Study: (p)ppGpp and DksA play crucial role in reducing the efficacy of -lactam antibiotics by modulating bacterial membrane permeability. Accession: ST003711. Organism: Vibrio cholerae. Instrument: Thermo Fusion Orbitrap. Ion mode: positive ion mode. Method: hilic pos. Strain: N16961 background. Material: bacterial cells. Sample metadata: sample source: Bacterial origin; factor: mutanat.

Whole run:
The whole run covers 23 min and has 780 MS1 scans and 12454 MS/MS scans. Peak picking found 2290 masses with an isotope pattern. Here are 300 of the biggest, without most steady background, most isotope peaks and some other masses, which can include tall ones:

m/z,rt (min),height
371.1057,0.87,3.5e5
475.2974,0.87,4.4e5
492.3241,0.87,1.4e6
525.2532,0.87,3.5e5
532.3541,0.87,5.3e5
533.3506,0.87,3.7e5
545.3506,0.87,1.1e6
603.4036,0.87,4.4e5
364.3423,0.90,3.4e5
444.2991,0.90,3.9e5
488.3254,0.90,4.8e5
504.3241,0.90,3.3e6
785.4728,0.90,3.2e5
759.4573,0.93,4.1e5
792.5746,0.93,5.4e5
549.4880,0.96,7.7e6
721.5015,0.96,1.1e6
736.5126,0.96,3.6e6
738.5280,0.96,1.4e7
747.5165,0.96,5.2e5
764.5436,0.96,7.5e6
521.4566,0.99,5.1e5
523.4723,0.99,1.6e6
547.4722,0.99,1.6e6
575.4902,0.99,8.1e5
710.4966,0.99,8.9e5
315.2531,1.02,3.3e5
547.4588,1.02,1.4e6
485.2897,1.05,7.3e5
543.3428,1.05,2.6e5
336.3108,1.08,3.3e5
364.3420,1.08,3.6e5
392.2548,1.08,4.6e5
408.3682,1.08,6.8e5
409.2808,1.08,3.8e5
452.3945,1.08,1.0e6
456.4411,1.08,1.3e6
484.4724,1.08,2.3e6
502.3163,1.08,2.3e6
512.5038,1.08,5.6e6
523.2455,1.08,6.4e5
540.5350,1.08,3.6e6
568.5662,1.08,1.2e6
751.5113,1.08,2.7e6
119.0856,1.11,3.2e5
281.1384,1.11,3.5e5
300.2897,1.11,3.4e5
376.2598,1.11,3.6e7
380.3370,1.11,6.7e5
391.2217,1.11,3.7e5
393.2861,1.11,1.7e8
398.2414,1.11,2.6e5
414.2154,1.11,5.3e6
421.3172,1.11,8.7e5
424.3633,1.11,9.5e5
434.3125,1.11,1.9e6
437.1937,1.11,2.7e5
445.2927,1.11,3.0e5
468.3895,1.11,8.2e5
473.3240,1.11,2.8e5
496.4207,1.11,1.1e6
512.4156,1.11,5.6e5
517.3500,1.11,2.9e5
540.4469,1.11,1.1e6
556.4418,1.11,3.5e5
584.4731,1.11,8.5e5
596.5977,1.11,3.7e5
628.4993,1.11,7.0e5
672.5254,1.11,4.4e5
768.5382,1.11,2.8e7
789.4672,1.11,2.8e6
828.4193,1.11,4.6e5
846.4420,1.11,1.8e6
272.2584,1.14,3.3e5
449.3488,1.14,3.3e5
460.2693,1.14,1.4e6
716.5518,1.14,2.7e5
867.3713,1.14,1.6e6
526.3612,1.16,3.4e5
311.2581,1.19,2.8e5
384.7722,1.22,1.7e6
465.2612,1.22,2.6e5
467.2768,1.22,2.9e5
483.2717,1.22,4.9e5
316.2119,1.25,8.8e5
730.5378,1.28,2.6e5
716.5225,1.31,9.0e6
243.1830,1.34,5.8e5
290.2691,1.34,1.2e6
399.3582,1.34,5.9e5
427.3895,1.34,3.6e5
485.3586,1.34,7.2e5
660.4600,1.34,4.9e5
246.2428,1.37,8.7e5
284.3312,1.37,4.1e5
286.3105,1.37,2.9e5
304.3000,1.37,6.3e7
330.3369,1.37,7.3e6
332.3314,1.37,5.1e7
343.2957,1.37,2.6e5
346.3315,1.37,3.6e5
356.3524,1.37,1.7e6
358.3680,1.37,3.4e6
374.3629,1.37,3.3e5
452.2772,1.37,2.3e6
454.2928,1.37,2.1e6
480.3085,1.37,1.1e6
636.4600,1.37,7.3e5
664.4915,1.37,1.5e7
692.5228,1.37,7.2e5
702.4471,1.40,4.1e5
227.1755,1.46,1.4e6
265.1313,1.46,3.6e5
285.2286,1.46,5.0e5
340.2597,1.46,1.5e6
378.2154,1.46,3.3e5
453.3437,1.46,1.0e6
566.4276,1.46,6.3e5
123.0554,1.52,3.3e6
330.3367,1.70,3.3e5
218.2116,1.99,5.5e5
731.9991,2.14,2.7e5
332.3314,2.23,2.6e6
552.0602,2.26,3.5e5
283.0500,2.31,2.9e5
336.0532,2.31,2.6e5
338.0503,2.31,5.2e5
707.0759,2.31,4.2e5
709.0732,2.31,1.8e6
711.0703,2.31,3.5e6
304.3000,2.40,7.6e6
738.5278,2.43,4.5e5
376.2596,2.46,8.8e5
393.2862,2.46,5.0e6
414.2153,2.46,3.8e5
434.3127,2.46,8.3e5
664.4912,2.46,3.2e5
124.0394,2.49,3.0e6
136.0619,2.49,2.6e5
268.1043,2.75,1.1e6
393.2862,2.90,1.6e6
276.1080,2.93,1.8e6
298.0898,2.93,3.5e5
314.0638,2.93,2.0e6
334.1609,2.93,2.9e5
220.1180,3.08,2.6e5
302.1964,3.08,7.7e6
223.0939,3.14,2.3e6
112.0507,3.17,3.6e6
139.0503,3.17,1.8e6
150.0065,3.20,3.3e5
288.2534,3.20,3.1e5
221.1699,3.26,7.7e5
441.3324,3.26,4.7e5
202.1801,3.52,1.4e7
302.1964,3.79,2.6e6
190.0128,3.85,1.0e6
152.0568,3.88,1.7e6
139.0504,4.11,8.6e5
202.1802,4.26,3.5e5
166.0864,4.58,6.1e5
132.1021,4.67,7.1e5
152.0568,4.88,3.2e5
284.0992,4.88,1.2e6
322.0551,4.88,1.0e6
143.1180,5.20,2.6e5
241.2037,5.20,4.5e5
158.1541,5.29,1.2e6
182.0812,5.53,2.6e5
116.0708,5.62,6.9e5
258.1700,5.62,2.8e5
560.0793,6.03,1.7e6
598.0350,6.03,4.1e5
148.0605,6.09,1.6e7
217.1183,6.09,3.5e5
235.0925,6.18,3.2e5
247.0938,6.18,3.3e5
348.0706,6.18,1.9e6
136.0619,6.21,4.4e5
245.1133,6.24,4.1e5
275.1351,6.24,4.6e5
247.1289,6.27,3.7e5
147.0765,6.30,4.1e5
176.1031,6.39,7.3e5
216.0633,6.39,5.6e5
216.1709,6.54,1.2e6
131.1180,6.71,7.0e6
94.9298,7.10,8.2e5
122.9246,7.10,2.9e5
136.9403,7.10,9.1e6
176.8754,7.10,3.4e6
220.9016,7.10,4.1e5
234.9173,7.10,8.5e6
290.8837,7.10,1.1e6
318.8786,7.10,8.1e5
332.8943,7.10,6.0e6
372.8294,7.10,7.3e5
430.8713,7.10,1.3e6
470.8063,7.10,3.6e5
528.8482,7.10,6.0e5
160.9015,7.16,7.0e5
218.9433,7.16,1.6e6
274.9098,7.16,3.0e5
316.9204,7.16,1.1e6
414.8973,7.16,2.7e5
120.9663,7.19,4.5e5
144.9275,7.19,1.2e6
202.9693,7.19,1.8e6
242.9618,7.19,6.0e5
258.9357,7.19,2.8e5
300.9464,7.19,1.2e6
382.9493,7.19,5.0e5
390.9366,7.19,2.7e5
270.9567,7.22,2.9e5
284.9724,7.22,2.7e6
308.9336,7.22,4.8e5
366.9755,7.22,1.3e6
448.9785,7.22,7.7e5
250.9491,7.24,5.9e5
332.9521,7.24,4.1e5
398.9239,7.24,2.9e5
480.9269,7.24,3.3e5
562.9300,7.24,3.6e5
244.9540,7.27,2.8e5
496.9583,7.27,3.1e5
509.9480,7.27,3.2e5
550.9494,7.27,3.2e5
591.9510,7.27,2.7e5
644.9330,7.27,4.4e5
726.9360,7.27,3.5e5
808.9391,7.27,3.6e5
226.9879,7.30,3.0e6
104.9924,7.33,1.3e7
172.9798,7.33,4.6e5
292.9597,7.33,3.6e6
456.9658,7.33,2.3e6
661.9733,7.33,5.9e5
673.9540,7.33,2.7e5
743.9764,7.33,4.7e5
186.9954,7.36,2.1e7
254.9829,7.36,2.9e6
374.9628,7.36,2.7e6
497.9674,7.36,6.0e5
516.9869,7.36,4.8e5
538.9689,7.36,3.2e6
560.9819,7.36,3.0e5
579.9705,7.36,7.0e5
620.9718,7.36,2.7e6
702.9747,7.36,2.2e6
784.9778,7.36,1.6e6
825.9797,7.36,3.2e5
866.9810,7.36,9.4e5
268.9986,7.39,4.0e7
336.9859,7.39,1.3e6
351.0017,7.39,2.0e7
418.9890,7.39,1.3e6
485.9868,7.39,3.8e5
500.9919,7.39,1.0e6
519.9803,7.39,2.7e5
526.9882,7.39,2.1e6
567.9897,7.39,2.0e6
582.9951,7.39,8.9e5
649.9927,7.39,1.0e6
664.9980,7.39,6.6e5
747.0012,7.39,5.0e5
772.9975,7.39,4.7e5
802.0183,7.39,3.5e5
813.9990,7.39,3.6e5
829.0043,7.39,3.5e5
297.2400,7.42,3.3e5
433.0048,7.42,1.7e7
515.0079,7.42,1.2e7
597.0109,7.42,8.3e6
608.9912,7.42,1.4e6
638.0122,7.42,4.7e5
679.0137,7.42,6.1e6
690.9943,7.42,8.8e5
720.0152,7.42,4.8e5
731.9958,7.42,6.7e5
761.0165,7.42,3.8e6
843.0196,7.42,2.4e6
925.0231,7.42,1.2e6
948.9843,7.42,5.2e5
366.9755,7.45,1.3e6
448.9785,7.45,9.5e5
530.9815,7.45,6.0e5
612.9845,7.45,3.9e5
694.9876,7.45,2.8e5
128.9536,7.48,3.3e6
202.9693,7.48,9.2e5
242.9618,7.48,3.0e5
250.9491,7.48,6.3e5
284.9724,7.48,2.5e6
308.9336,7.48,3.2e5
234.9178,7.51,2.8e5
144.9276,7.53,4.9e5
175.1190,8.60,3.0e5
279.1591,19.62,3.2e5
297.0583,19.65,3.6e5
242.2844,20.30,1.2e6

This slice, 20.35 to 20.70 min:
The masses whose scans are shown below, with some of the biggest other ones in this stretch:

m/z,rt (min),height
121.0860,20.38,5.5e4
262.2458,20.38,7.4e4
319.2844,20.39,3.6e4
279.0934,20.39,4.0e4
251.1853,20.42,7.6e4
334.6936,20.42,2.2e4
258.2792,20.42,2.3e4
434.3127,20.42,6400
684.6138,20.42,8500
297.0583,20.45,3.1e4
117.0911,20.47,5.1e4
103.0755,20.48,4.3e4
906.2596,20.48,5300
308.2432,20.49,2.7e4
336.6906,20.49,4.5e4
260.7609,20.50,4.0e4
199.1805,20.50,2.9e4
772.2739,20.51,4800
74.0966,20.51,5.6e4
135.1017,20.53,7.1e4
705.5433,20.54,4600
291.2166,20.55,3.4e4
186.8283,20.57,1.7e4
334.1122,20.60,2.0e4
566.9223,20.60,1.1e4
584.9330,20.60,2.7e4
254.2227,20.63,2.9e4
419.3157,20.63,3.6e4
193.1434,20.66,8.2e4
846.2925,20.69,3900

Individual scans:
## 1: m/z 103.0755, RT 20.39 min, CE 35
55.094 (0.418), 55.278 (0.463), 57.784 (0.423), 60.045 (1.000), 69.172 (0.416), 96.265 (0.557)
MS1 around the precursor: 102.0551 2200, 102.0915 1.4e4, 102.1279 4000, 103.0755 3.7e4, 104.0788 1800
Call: Composition C5H11O2+; not identified further. A better scan would help confirm this. Some main peaks are unassigned, so the spectrum may be mixed.

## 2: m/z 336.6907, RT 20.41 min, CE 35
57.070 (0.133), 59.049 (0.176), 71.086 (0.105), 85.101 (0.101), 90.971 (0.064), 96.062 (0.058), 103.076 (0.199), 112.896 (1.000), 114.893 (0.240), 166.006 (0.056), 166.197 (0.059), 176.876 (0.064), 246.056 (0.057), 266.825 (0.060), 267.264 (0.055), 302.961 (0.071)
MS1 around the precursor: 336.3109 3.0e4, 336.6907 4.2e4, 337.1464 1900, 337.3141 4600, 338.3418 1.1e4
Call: Likely inorganic or metal-containing ion. (p = 0.80)

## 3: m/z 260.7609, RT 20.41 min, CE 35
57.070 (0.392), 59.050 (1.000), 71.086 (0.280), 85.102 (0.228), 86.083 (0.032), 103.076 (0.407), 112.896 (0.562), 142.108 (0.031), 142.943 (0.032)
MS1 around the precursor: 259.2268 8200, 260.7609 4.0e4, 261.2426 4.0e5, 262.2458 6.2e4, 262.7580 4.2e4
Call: No formula scored well. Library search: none. The spectrum may be mixed.

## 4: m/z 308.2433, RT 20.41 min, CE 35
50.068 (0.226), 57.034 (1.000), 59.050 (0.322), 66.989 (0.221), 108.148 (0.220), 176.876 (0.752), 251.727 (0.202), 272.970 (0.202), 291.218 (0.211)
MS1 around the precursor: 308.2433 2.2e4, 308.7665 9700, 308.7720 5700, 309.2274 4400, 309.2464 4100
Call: Tentative composition C15H34NO5+. This ion alone may not settle the call. Some main peaks are unassigned, so the spectrum may be mixed.

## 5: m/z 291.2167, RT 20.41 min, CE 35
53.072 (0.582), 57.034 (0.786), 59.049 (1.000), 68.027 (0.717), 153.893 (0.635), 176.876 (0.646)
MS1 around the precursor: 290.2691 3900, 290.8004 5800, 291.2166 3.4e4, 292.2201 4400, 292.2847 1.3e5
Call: Tentative composition C15H31O5+. (p = 0.52).
Peak formulas, by exact mass:
57.034 = C3H5O+
59.049 = C3H7O+

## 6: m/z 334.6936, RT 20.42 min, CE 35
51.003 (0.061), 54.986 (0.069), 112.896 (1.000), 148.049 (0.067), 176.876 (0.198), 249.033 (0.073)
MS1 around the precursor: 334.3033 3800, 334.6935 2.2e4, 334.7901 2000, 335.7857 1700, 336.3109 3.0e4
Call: Likely inorganic or metal-containing ion. A better scan would help confirm this. (p = 0.78)

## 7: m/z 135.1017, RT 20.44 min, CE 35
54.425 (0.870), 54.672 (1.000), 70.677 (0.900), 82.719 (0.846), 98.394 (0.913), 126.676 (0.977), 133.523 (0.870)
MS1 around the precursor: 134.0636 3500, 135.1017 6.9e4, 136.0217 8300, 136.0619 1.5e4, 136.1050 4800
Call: Composition C6H15O3+; not identified further. A better scan would help confirm this. Some main peaks are unassigned, so the spectrum may be mixed.

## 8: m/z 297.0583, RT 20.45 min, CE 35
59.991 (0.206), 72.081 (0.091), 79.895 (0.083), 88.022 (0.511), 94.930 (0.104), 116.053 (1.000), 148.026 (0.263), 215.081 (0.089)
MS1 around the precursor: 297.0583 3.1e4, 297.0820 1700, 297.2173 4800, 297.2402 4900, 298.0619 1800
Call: Tentative composition C9H17N2O5S2+. (p = 0.87).
Peak formulas, by exact mass:
59.991 = CH2NS+
72.081 = C4H10N+
88.022 = C3H6NS+
116.053 = C5H10NS+

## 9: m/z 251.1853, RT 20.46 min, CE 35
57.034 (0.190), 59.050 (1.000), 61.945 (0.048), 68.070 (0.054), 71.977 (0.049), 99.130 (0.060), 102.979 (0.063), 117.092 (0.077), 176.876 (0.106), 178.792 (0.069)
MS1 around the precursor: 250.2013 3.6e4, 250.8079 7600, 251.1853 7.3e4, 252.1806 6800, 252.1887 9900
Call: [M+H]+ of C12H26O5; best candidate, uncertain: Tetrapropylene glycol, CC(O)COC(C)COC(C)COC(C)CO. A better scan would help confirm this. (p = 0.59).
Peak formulas, by exact mass:
57.034 = C3H5O+
59.050 = C3H7O+
117.092 = C6H13O2+
Ranked candidates for C12H26O5 [M+H]+:
0.59 Tetrapropylene glycol, CC(O)COC(C)COC(C)COC(C)CO
0.07 CC(O)COC(C)COCC(C)OCC(C)O
0.04 CCC(O)OC(C)COCC(C)OC(O)CC
0.03 1-[2-[2-(2-hydroxypropoxy)propoxy]propoxy]propan-2-ol, CC(O)COCC(C)OCC(C)OCC(C)O
0.27 other

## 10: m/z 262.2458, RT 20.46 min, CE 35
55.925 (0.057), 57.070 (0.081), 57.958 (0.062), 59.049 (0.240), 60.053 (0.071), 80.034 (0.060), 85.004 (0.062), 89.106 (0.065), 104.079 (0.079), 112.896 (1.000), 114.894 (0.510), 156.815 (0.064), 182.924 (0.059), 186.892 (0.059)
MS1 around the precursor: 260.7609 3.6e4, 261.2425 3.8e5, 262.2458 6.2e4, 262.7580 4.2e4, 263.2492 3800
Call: Composition C15H33O3+; not identified further. What was isolated is the M+1 isotope of that ion.

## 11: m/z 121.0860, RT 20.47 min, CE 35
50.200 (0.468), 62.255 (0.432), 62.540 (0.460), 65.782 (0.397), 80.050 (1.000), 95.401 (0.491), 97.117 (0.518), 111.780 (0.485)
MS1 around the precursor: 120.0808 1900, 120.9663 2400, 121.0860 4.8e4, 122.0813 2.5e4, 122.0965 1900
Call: Tentative composition C5H13O3+. A better scan would help confirm this. Some main peaks are unassigned, so the spectrum may be mixed.

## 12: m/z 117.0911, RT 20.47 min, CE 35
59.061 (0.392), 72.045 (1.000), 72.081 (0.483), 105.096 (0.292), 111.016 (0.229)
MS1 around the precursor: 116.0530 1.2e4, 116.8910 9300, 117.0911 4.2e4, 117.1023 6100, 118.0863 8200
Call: Ion C6H13O2+, likely [M+H]+ of C6H12O2; structure open. Some main peaks are unassigned, so the spectrum may be mixed.

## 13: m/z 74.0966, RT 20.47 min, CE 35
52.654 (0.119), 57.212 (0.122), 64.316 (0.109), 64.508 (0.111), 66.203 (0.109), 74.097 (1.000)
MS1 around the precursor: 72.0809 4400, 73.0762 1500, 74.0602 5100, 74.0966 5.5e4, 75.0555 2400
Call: Tentative composition C4H12N+. A better scan would help confirm this.

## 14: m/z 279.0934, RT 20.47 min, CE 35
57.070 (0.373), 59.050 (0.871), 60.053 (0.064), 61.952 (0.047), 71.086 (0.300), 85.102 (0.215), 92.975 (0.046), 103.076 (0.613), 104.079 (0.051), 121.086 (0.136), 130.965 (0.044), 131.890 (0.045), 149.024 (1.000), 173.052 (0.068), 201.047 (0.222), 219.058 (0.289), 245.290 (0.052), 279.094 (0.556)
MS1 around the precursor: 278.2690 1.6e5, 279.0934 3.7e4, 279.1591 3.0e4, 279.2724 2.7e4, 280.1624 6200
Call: Tentative composition C18H16OP+. The spectrum may be mixed.

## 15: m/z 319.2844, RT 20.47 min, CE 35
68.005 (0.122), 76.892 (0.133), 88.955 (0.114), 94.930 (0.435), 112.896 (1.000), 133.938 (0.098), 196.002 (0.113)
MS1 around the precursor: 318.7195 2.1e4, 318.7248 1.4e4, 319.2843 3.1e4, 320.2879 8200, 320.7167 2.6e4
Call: Tentative composition C18H39O4+. This ion alone may not settle the call. Some main peaks are unassigned, so the spectrum may be mixed. The spectrum may be mixed.

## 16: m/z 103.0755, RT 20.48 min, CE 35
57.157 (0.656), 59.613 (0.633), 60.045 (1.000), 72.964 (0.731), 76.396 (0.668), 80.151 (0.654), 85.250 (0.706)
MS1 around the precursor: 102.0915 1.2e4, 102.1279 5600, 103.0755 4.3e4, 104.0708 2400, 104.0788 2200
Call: Composition C5H11O2+; not identified further. A better scan would help confirm this. Some main peaks are unassigned, so the spectrum may be mixed.

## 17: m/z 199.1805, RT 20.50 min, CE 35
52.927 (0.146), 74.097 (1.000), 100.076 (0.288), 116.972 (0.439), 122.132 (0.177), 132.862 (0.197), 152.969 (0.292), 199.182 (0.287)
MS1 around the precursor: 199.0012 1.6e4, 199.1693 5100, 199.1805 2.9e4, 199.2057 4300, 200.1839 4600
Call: Ion C11H23N2O+, likely [M+H]+ of C11H22N2O; structure open. A better scan would help confirm this. (p = 0.74) The spectrum may be mixed.
Peak formulas, by exact mass:
74.097 = C4H12N+
100.076 = C5H10NO+ loss of C6H13N
199.182 = precursor
Ranked candidates for C11H22N2O [M+H]+:
0.35 3-cyclohexyl-1,1-diethylurea, CCN(CC)C(=O)NC1CCCCC1
0.65 other

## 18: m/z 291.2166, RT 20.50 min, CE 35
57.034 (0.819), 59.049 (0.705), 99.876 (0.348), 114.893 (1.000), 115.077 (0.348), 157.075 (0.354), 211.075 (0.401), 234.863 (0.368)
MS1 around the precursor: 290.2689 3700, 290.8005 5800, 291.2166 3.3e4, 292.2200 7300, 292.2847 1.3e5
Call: Tentative composition C15H31O5+. A better scan would help confirm this. Some main peaks are unassigned, so the spectrum may be mixed.

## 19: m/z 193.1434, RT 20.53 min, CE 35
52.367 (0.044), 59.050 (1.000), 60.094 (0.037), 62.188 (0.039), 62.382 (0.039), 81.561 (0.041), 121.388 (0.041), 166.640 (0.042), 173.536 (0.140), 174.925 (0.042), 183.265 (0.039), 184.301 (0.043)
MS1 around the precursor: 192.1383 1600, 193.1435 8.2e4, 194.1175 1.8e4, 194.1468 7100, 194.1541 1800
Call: Composition C9H21O4+; not identified further. A better scan would help confirm this. (p = 0.95).
Peak formulas, by exact mass:
59.050 = C3H7O+

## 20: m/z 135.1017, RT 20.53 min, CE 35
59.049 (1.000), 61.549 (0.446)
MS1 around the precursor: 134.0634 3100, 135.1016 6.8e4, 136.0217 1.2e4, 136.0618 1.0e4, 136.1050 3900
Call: Ion C6H15O3+, likely [M+H]+ of C6H14O3; structure open. A better scan would help confirm this. (p = 0.78).
Peak formulas, by exact mass:
59.049 = C3H7O+ loss of C3H8O2
Ranked candidates for C6H14O3 [M+H]+:
0.34 1,2,6-Hexanetriol, OCCCCC(O)CO
0.09 Diglyme, COCCOCCOC
0.07 poly(propylene glycol) macromolecule, CC(O)COC(C)CO
0.50 other

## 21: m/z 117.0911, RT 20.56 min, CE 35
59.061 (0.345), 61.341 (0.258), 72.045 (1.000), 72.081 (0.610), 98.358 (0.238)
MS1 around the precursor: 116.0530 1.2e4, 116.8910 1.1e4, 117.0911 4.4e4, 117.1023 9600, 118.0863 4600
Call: Tentative composition C6H13O2+. Some main peaks are unassigned, so the spectrum may be mixed.

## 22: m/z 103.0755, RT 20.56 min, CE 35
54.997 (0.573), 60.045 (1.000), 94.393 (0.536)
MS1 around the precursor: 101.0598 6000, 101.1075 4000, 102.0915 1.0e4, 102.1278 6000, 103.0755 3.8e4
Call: Composition C5H11O2+; not identified further. A better scan would help confirm this. Some main peaks are unassigned, so the spectrum may be mixed.

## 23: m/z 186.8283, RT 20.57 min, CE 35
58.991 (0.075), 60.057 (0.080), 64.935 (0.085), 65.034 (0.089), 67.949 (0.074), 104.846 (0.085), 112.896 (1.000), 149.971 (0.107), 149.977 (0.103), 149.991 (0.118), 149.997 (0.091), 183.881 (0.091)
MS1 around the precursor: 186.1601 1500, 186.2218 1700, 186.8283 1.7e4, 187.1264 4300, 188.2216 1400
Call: Likely inorganic or metal-containing ion. (p = 0.80)

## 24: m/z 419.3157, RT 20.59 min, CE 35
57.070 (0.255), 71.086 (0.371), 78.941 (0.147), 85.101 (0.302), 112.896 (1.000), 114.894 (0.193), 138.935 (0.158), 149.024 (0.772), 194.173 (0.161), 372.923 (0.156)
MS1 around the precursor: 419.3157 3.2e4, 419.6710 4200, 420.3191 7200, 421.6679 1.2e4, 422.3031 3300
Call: Tentative composition C26H43O4+. A better scan would help confirm this. Some main peaks are unassigned, so the spectrum may be mixed.

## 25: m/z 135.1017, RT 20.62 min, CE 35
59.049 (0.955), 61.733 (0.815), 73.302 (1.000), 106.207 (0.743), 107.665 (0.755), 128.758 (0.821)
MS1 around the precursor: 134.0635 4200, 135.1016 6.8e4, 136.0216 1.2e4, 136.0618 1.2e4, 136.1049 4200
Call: Composition C6H15O3+; not identified further. A better scan would help confirm this. Some main peaks are unassigned, so the spectrum may be mixed.

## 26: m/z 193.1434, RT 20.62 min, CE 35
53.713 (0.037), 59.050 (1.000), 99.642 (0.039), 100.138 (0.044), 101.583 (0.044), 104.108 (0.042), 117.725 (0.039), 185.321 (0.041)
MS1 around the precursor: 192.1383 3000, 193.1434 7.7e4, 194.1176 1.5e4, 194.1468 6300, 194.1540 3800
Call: Composition C9H21O4+; not identified further. (p = 0.97).
Peak formulas, by exact mass:
59.050 = C3H7O+

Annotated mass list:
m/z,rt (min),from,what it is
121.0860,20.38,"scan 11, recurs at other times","tentatively C5H13O3+ (the spectrum may be mixed) (perhaps background, or a peak's tail)"
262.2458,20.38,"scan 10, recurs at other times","perhaps an isotope peak of C15H33O3+ (perhaps background, or a peak's tail)"
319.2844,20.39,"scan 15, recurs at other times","tentatively C18H39O4+ (the spectrum may be mixed) (perhaps background, or a peak's tail)"
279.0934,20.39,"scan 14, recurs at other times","tentatively C18H16OP+ (the spectrum may be mixed) (perhaps background, or a peak's tail)"
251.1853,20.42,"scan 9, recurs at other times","tentatively Tetrapropylene glycol, C12H26O5 [M+H]+, usually a lab contaminant (perhaps background, or a peak's tail)"
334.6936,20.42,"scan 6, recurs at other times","probably an inorganic or metal-containing ion (perhaps background, or a peak's tail)"
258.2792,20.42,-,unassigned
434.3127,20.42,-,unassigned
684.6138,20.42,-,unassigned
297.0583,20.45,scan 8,tentatively C9H17N2O5S2+
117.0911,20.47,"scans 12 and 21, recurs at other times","probably C6H12O2 [M+H]+ (the spectrum may be mixed) (perhaps background, or a peak's tail)"
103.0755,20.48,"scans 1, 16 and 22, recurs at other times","probably C5H11O2+ (the spectrum may be mixed) (perhaps background, or a peak's tail)"
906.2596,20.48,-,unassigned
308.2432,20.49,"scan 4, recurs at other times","tentatively C15H34NO5+ (the spectrum may be mixed) (perhaps background, or a peak's tail)"
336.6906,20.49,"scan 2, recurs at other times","probably an inorganic or metal-containing ion (perhaps background, or a peak's tail)"
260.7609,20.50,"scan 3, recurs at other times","unassigned (perhaps background, or a peak's tail)"
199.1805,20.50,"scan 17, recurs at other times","probably C11H22N2O [M+H]+ (the spectrum may be mixed) (perhaps background, or a peak's tail)"
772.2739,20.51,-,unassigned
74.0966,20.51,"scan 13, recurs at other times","tentatively C4H12N+ (perhaps background, or a peak's tail)"
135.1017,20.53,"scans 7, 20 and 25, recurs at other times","probably C6H14O3 [M+H]+ (perhaps background, or a peak's tail)"
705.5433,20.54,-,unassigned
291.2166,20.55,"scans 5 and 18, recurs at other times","tentatively C15H31O5+ (perhaps background, or a peak's tail)"
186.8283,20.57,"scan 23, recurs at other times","probably an inorganic or metal-containing ion (perhaps background, or a peak's tail)"
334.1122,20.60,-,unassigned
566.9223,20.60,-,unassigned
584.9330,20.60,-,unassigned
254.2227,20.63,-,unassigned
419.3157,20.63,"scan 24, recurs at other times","tentatively C26H43O4+ (the spectrum may be mixed) (perhaps background, or a peak's tail)"
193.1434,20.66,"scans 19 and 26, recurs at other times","probably C9H21O4+ (perhaps background, or a peak's tail)"
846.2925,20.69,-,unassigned